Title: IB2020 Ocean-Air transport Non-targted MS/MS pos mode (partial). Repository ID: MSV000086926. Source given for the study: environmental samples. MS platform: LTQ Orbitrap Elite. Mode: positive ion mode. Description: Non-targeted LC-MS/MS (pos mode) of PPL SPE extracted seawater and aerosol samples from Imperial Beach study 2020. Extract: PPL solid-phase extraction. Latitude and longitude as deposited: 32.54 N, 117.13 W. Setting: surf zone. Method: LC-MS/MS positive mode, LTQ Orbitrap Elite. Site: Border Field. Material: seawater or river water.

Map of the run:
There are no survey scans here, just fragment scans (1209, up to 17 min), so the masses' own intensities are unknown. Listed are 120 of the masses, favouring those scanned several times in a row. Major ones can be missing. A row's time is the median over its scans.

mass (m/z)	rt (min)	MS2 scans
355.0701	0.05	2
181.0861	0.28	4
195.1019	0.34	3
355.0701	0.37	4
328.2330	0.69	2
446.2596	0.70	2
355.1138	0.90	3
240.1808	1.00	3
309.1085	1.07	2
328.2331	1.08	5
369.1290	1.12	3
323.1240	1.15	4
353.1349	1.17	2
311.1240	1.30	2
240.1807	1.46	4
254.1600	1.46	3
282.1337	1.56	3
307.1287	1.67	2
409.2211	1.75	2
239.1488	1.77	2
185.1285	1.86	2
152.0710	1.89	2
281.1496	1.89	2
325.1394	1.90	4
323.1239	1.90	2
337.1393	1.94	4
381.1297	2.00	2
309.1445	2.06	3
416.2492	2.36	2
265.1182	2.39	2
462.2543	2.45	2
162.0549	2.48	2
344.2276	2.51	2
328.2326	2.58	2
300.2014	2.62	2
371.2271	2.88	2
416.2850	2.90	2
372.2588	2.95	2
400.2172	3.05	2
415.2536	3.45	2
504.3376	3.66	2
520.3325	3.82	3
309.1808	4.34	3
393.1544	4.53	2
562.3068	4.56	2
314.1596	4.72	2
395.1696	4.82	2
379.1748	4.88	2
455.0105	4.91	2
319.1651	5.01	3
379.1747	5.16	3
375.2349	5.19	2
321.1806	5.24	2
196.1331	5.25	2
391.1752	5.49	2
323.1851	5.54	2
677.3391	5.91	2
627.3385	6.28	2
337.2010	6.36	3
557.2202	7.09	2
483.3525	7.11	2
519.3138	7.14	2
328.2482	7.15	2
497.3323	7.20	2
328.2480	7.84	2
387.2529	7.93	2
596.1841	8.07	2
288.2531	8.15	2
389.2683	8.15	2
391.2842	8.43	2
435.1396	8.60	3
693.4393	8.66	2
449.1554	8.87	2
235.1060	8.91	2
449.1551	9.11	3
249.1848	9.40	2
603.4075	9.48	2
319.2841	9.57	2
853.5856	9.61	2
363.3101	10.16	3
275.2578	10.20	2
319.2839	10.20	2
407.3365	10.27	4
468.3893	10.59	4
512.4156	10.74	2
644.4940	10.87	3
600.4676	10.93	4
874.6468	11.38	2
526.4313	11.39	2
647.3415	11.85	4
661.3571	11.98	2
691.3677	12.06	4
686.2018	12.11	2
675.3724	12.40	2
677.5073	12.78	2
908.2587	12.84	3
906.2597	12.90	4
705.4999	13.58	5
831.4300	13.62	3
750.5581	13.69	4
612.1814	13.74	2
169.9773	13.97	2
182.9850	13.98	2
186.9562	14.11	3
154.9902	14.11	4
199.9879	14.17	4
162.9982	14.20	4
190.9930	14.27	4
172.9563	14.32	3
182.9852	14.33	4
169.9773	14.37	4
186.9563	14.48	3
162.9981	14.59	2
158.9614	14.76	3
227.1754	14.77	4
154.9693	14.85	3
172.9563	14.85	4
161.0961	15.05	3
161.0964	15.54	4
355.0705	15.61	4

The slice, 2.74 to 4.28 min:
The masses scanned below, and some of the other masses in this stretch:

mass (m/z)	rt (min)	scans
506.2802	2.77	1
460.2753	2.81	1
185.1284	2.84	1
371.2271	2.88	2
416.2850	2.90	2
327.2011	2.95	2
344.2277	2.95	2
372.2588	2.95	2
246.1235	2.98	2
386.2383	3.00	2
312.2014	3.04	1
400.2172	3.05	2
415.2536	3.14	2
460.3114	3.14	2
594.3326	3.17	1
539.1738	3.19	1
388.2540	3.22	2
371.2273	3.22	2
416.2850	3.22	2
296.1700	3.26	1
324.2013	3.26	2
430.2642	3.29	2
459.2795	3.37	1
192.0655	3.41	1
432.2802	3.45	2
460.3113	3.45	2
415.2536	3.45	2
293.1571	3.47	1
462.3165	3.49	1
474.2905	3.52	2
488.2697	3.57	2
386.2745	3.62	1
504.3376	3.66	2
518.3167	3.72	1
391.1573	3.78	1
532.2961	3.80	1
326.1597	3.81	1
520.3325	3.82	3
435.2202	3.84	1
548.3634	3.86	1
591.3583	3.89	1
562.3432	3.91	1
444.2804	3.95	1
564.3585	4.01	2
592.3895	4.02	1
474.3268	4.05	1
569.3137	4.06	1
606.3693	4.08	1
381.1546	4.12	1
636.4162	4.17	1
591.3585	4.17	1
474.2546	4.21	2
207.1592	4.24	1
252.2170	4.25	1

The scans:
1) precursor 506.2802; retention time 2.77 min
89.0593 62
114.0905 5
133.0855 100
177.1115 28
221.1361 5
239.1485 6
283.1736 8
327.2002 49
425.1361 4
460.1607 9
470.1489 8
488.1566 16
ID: Likely formula C20H40O13 ([M+NH4]+, ion C20H44NO13+).
Possible structures for C20H40O13 [M+NH4]+ (probability): OCCOCCOCCOCCOCCOCCOCCOC1OC(CO)C(O)C(O)C1O (in silico): 0.20 | not listed: 0.80
Peak formulas, by exact mass: 89.0593 C4H9O2+ | 133.0855 C6H13O3+ | 177.1115 C8H17O4+ | 239.1485 C10H23O6+ | 283.1736 C12H27O7+ | 327.2002 C14H31O8+

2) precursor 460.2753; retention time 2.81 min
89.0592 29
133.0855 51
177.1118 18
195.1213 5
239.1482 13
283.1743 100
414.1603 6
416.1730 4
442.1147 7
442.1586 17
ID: Ion formula probably C19H42NO11+.
Possible structures for C19H38O11 [M+NH4]+ (probability): O=C(O)CCOCCOCCOCCOCCOCCOCCOCCOCCO: 0.12 | OCCOCCOCCOCCOCCOCCOC1CC(CO)C(O)C(O)C1O (in silico): 0.05 | not listed: 0.83
Peak formulas, by exact mass: 89.0592 C4H9O2+ | 133.0855 C6H13O3+ | 177.1118 C8H17O4+ | 195.1213 C8H19O5+ | 239.1482 C10H23O6+ | 283.1743 C12H27O7+

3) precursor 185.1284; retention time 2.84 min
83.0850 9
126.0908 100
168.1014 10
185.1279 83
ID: Composition C9H17N2O2+; not identified further.
Peak formulas, by exact mass: 83.0850 C6H11+ | 126.0908 C7H12NO+ loss of C2H5NO | 168.1014 C9H14NO2+ loss of NH3 | 185.1279 precursor

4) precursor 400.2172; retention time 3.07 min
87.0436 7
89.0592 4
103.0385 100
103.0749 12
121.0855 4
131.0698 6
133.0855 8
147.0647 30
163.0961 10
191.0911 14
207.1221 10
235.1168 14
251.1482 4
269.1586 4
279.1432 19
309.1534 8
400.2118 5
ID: Likely formula C16H30O10 ([M+NH4]+, ion C16H34NO10+).
Possible structures for C16H30O10 [M+NH4]+ (probability): COC(=O)CCOCCOCCOCCOCCOCCOCC(=O)O: 0.14 | CCOC(=O)COCCOCCOCCOCCOCCOCC(=O)O (in silico): 0.11 | not listed: 0.75
Peak formulas, by exact mass: 87.0436 C4H7O2+ | 89.0592 C4H9O2+ | 103.0385 C4H7O3+ | 103.0749 C5H11O2+ | 121.0855 C5H13O3+ | 131.0698 C6H11O3+ | 133.0855 C6H13O3+ | 147.0647 C6H11O4+ | 163.0961 C7H15O4+ | 191.0911 C8H15O5+ | 207.1221 C9H19O5+ | 235.1168 C10H19O6+ | 251.1482 C11H23O6+ | 269.1586 C11H25O7+ | 279.1432 C12H23O7+ | 309.1534 C13H25O8+ loss of C3H9NO2 | 400.2118 precursor

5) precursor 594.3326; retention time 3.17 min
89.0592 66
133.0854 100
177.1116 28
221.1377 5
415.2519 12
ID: Likely formula C24H48O15 ([M+NH4]+, ion C24H52NO15+).
Possible structures for C24H48O15 [M+NH4]+ (probability): OCCOCCOCCOCCOCCOCCOCCOCCOCCOC1OC(CO)C(O)C(O)C1O (in silico): 0.21 | not listed: 0.79
Peak formulas, by exact mass: 89.0592 C4H9O2+ | 133.0854 C6H13O3+ | 177.1116 C8H17O4+ | 221.1377 C10H21O5+ | 415.2519 C18H39O10+

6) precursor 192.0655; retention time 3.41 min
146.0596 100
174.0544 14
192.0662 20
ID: Likely formula C10H9NO3 ([M+H]+, ion C10H10NO3+).
Possible structures for C10H9NO3 [M+H]+ (probability): (2-oxo-2,3-dihydro-1H-indol-3-yl)acetic acid, O=C(O)CC1C(O)=Nc2ccccc21: 0.48 | 2-oxo-1,2,3,4-tetrahydroquinoline-4-carboxylic acid, O=C(O)C1CC(O)=Nc2ccccc21: 0.03 | not listed: 0.49
Peak formulas, by exact mass: 146.0596 C9H8NO+ loss of CH2O2 | 174.0544 C10H8NO2+ loss of H2O | 192.0662 precursor

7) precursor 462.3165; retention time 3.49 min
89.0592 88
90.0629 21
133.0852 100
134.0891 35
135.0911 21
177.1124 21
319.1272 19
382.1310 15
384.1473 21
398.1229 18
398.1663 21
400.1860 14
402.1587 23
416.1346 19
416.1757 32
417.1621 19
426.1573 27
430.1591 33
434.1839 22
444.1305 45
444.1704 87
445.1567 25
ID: Fragments with one fitting formula: 135.0911 C8H11N2+, 133.0852 C6H13O3+, 89.0592 C4H9O2+. Commonly read as 133.0852 (polyethylene glycol unit), 89.0592 (polyethylene glycol unit), though other structures fit.

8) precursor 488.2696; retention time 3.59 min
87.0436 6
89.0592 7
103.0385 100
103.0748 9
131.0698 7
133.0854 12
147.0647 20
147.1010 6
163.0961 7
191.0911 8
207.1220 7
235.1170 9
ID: Likely formula C20H38O12 ([M+NH4]+, ion C20H42NO12+). Class: Carboxylic acids and derivatives.
Possible structures for C20H38O12 [M+NH4]+ (probability): CCOC(=O)COCCOCCOCCOCCOCCOCCOCCOCC(=O)O (in silico): 0.15 | COC(=O)CCOCCOCCOCCOCCOCCOCCOCCOCC(=O)O: 0.13 | COC(=O)COCCOCCOCCOCCOCCOCCOCCOCC(=O)OC: 0.04 | CC(=O)OCCOCCOCCOCCOCCOCCOCCOCCOCC(=O)O: 0.03 | not listed: 0.65
Peak formulas, by exact mass: 87.0436 C4H7O2+ | 89.0592 C4H9O2+ | 103.0385 C4H7O3+ | 103.0748 C5H11O2+ | 131.0698 C6H11O3+ | 133.0854 C6H13O3+ | 147.0647 C6H11O4+ | 147.1010 C7H15O3+ | 163.0961 C7H15O4+ | 191.0911 C8H15O5+ | 207.1220 C9H19O5+ | 235.1170 C10H19O6+

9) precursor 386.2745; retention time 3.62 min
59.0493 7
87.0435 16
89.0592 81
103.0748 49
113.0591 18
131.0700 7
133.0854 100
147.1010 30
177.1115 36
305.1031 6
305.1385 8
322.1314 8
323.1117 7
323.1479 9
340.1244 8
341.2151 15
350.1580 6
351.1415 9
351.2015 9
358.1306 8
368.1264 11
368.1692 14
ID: Ion formula probably C17H40NO8+.
Peak formulas, by exact mass: 59.0493 C3H7O+ | 87.0435 C4H7O2+ | 89.0592 C4H9O2+ | 103.0748 C5H11O2+ | 113.0591 C6H9O2+ | 131.0700 C6H11O3+ | 133.0854 C6H13O3+ | 147.1010 C7H15O3+ | 177.1115 C8H17O4+ | 341.2151 C15H33O8+ loss of C2H7N

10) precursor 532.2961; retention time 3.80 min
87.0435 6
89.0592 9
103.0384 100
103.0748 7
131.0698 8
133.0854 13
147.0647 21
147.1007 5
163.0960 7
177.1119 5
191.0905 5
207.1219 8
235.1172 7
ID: Likely formula C22H42O13 ([M+NH4]+, ion C22H46NO13+).
Possible structures for C22H42O13 [M+NH4]+ (probability): COC(=O)CCOCCOCCOCCOCCOCCOCCOCCOCCOCC(=O)O: 0.21 | O=CCOCCOCCOCCOCCOCCOCCOCCOCCOCCOCC(=O)O: 0.18 | COC(=O)COCCOCCOCCOCCOCCOCCOCCOCCOCC(=O)OC: 0.06 | CC(=O)OCCOCCOCCOCCOCCOCCOCCOCCOCCOCC(=O)O: 0.06 | not listed: 0.49
Peak formulas, by exact mass: 87.0435 C4H7O2+ | 89.0592 C4H9O2+ | 103.0384 C4H7O3+ | 103.0748 C5H11O2+ | 131.0698 C6H11O3+ | 133.0854 C6H13O3+ | 147.0647 C6H11O4+ | 147.1007 C7H15O3+ | 163.0960 C7H15O4+ | 177.1119 C8H17O4+ | 191.0905 C8H15O5+ | 207.1219 C9H19O5+ | 235.1172 C10H19O6+

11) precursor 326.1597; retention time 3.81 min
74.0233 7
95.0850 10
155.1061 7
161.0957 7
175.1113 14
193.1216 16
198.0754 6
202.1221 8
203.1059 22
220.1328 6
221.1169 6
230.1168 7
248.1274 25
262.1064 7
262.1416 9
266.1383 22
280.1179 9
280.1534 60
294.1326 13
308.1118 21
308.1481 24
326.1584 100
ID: Likely formula C16H23NO6 ([M+H]+, ion C16H24NO6+).
Peak formulas, by exact mass: 74.0233 C2H4NO2+ | 95.0850 C7H11+ | 155.1061 C9H15O2+ | 161.0957 C11H13O+ | 175.1113 C12H15O+ | 193.1216 C12H17O2+ | 198.0754 C9H12NO4+ | 202.1221 C13H16NO+ | 203.1059 C13H15O2+ | 220.1328 C13H18NO2+ | 221.1169 C13H17O3+ | 230.1168 C14H16NO2+ | 248.1274 C14H18NO3+ loss of C2H6O3 | 262.1064 C14H16NO4+ | 266.1383 C14H20NO4+ loss of C2H4O2 | 280.1179 C14H18NO5+ loss of C2H6O | 280.1534 C15H22NO4+ loss of CH2O2 | 294.1326 C15H20NO5+ loss of CH4O | 308.1481 C16H22NO5+ loss of H2O | 326.1584 precursor

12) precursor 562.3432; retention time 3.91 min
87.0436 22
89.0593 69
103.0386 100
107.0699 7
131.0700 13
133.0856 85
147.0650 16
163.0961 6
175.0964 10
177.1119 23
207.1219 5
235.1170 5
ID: Likely formula C24H48O13 ([M+NH4]+, ion C24H52NO13+).
Possible structures for C24H48O13 [M+NH4]+ (probability): CCOC(=O)COCCOCCOCCOCCOCCOCCOCCOCCOCCOCCO (in silico): 0.19 | COC(=O)CCOCCOCCOCCOCCOCCOCCOCCOCCOCCOCCO: 0.03 | not listed: 0.78
Peak formulas, by exact mass: 87.0436 C4H7O2+ | 89.0593 C4H9O2+ | 103.0386 C4H7O3+ | 107.0699 C4H11O3+ | 131.0700 C6H11O3+ | 133.0856 C6H13O3+ | 147.0650 C6H11O4+ | 163.0961 C7H15O4+ | 175.0964 C8H15O4+ | 177.1119 C8H17O4+ | 207.1219 C9H19O5+ | 235.1170 C10H19O6+

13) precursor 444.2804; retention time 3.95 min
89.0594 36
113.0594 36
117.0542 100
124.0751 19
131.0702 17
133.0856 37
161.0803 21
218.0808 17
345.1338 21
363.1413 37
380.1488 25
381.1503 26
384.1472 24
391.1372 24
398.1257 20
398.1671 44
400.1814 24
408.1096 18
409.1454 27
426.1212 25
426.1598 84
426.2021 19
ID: Composition C19H42NO10+; not identified further. A better scan would help confirm this.

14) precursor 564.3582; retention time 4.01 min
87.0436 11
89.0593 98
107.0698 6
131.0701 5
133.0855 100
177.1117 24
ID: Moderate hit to dodecaethylene glycol, OCCOCCOCCOCCOCCOCCOCCOCCOCCOCCOCCOCCO; C24H50O13 as [M+NH4]+. The formula is firmer than the structure.
Peak formulas, by exact mass: 87.0436 C4H7O2+ | 89.0593 C4H9O2+ | 131.0701 C6H11O3+ | 133.0855 C6H13O3+ | 177.1117 C8H17O4+

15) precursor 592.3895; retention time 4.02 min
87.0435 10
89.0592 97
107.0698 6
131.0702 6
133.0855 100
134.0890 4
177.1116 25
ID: Likely formula C26H54O13 ([M+NH4]+, ion C26H58NO13+). Class: Organooxygen compounds.
Possible structures for C26H54O13 [M+NH4]+ (probability): CCOCCOCCOCCOCCOCCOCCOCCOCCOCCOCCOCCOCCO: 0.43 | OCCOCCOCCOCCOCCOCCCCOCCOCCOCCOCCOCCOCCO: 0.05 | not listed: 0.52
Peak formulas, by exact mass: 87.0435 C4H7O2+ | 89.0592 C4H9O2+ | 107.0698 C4H11O3+ | 131.0702 C6H11O3+ | 133.0855 C6H13O3+ | 177.1116 C8H17O4+

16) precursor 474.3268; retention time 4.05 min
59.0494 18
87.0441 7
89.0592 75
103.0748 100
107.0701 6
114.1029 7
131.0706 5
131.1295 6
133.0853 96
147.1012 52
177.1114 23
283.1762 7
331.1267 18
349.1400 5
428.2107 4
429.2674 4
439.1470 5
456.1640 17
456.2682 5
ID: Likely formula C21H44O10 ([M+NH4]+, ion C21H48NO10+).
Possible structures for C21H44O10 [M+NH4]+ (probability): CCOCCOCCOCCOCCOCCOCCOCCOCCOCCOC: 0.12 | not listed: 0.88
Peak formulas, by exact mass: 59.0494 C3H7O+ | 87.0441 C4H7O2+ | 89.0592 C4H9O2+ | 103.0748 C5H11O2+ | 107.0701 C4H11O3+ | 131.0706 C6H11O3+ | 133.0853 C6H13O3+ | 147.1012 C7H15O3+ | 177.1114 C8H17O4+ | 429.2674 C19H41O10+ loss of C2H7N

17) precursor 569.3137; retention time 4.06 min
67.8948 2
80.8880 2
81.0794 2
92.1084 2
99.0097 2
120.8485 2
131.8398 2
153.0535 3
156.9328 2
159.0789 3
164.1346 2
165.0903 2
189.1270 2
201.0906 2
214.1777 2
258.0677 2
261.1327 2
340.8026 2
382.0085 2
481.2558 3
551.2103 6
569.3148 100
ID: Appears at about the same time as scan 14, and the two masses fit one molecule, C24H50O13, as [M+NH4]+ there and [M+Na]+ here. That would make the ion C24H50NaO13+.

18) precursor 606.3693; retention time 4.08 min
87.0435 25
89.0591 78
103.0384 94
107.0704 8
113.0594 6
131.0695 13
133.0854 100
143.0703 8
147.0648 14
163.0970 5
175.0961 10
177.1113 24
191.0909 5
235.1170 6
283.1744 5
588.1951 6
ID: Likely formula C26H52O14 ([M+NH4]+, ion C26H56NO14+).
Possible structures for C26H52O14 [M+NH4]+ (probability): CCOC(=O)COCCOCCOCCOCCOCCOCCOCCOCCOCCOCCOCCO (in silico): 0.11 | COC(=O)CCOCCOCCOCCOCCOCCOCCOCCOCCOCCOCCOCCO: 0.06 | not listed: 0.83
Peak formulas, by exact mass: 87.0435 C4H7O2+ | 89.0591 C4H9O2+ | 103.0384 C4H7O3+ | 107.0704 C4H11O3+ | 113.0594 C6H9O2+ | 131.0695 C6H11O3+ | 133.0854 C6H13O3+ | 143.0703 C7H11O3+ | 147.0648 C6H11O4+ | 175.0961 C8H15O4+ | 177.1113 C8H17O4+ | 191.0909 C8H15O5+ | 235.1170 C10H19O6+ | 283.1744 C12H27O7+

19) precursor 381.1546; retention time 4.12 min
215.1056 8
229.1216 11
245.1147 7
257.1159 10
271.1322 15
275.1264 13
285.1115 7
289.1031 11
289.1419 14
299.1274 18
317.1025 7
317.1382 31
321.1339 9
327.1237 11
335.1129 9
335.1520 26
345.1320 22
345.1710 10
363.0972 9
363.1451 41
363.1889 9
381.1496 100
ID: Mass differences fit 2 H2O to 345.1320, C2H6O to 335.1129, CH2O2 + H2O to 317.1382.

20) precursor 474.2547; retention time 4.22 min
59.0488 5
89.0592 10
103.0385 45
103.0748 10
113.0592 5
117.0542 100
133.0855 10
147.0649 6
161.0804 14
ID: Likely COC(=O)COCCOCCOCCOCCOCCOCCOCCOCC(=O)O (C19H36O12, [M+NH4]+).
Possible structures for C19H36O12 [M+NH4]+ (probability): COC(=O)COCCOCCOCCOCCOCCOCCOCCOCC(=O)O: 0.72 | not listed: 0.28
Peak formulas, by exact mass: 59.0488 C3H7O+ | 89.0592 C4H9O2+ | 103.0385 C4H7O3+ | 103.0748 C5H11O2+ | 113.0592 C6H9O2+ | 117.0542 C5H9O3+ (*CCOCC(=O)OC) | 133.0855 C6H13O3+ | 147.0649 C6H11O4+ | 161.0804 C7H13O4+ (*CCOCCOCC(=O)OC)

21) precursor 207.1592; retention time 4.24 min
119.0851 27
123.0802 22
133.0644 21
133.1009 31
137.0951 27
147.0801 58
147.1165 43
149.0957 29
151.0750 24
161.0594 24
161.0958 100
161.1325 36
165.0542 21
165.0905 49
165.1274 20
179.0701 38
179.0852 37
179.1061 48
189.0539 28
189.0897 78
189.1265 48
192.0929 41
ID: Composition C10H23O4+; not identified further. A better scan would help confirm this.

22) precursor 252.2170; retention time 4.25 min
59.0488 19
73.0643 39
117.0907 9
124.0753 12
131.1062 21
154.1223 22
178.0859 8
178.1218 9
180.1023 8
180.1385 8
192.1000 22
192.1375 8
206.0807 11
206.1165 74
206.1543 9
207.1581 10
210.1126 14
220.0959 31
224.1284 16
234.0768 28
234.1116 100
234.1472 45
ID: Ion formula probably C12H30NO4+. A better scan would help confirm this.

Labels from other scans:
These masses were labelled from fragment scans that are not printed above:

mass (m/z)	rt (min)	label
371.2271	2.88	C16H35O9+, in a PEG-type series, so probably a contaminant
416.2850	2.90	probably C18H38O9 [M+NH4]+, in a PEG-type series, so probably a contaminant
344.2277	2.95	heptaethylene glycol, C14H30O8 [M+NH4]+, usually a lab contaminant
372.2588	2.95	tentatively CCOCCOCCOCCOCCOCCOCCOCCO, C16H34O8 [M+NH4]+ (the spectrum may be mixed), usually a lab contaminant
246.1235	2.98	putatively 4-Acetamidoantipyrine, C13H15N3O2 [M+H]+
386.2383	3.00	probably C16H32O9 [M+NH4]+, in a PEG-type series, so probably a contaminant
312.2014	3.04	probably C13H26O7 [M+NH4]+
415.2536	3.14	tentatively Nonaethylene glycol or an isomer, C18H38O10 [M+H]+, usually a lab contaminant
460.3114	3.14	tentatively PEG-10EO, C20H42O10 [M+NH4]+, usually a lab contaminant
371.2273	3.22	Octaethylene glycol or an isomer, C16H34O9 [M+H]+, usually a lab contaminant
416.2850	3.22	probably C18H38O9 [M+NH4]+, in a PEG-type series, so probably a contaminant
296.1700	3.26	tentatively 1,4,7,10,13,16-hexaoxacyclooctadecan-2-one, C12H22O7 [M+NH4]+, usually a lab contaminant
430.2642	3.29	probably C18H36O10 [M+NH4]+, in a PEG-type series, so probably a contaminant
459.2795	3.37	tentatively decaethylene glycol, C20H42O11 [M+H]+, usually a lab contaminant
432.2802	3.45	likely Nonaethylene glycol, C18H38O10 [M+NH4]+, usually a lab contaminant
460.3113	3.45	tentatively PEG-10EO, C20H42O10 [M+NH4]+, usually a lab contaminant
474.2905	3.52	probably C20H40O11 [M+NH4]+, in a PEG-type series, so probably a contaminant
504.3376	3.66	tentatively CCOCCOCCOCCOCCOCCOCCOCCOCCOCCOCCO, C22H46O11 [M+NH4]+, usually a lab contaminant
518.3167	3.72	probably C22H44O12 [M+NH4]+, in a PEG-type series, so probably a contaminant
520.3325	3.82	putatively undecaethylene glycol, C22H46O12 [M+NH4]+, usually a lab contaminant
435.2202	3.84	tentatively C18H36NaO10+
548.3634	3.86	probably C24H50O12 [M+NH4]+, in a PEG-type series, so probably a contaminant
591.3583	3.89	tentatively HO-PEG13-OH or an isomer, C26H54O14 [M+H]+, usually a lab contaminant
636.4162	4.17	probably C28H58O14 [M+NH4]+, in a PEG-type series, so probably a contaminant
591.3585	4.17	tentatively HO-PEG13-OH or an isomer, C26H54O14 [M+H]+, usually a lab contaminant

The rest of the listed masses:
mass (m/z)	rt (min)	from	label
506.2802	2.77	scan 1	probably C20H40O13 [M+NH4]+
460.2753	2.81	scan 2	tentatively C19H42NO11+
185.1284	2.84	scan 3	C9H17N2O2+
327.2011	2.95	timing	probably [M+H]+ of the molecule that gives 344.2277 (heptaethylene glycol), usually a lab contaminant
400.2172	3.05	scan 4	probably C16H30O10 [M+NH4]+
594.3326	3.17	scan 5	probably C24H48O15 [M+NH4]+
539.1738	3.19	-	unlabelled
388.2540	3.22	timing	probably [M+NH4]+ of the molecule that gives 371.2273 (Octaethylene glycol or an isomer), usually a lab contaminant
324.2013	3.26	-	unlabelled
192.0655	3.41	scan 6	probably C10H9NO3 [M+H]+
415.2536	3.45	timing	probably [M+H]+ of the molecule that gives 432.2802 (likely Nonaethylene glycol), usually a lab contaminant
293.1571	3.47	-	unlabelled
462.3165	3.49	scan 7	unlabelled
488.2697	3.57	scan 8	probably C20H38O12 [M+NH4]+
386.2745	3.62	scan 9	tentatively C17H40NO8+
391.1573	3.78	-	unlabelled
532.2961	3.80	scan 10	probably C22H42O13 [M+NH4]+
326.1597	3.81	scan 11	probably C16H23NO6 [M+H]+
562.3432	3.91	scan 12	probably C24H48O13 [M+NH4]+, in a PEG-type series, so probably a contaminant
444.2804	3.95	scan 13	probably C19H42NO10+
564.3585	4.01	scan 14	tentatively dodecaethylene glycol or an isomer, C24H50O13 [M+NH4]+, usually a lab contaminant
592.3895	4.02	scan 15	probably C26H54O13 [M+NH4]+, in a PEG-type series, so probably a contaminant
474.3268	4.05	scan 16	probably C21H44O10 [M+NH4]+
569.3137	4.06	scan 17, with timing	probably [M+Na]+ of the molecule that gives 564.3585 (tentatively dodecaethylene glycol or an isomer), usually a lab contaminant
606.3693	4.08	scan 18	probably C26H52O14 [M+NH4]+, in a PEG-type series, so probably a contaminant
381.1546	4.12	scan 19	unlabelled
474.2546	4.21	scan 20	likely COC(=O)COCCOCCOCCOCCOCCOCCOCCOCC(=O)O, C19H36O12 [M+NH4]+, usually a lab contaminant
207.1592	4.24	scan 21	probably C10H23O4+
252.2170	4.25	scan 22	tentatively C12H30NO4+

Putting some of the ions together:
- At 2.95 min, 2 masses probably come from one molecule, heptaethylene glycol (C14H30O8), usually a lab contaminant: 344.2277 [M+NH4]+ and 327.2011 [M+H]+.
- At 3.22 min, 2 masses probably come from one molecule, Octaethylene glycol or an isomer (C16H34O9), usually a lab contaminant: 371.2273 [M+H]+ and 388.2540 [M+NH4]+.
- At 3.45 min, 2 masses probably come from one molecule, likely Nonaethylene glycol (C18H38O10), usually a lab contaminant: 432.2802 [M+NH4]+ and 415.2536 [M+H]+.
- At 4.01 min, 2 masses probably come from one molecule, tentatively dodecaethylene glycol or an isomer (C24H50O13), usually a lab contaminant: 564.3585 [M+NH4]+ and 569.3137 [M+Na]+.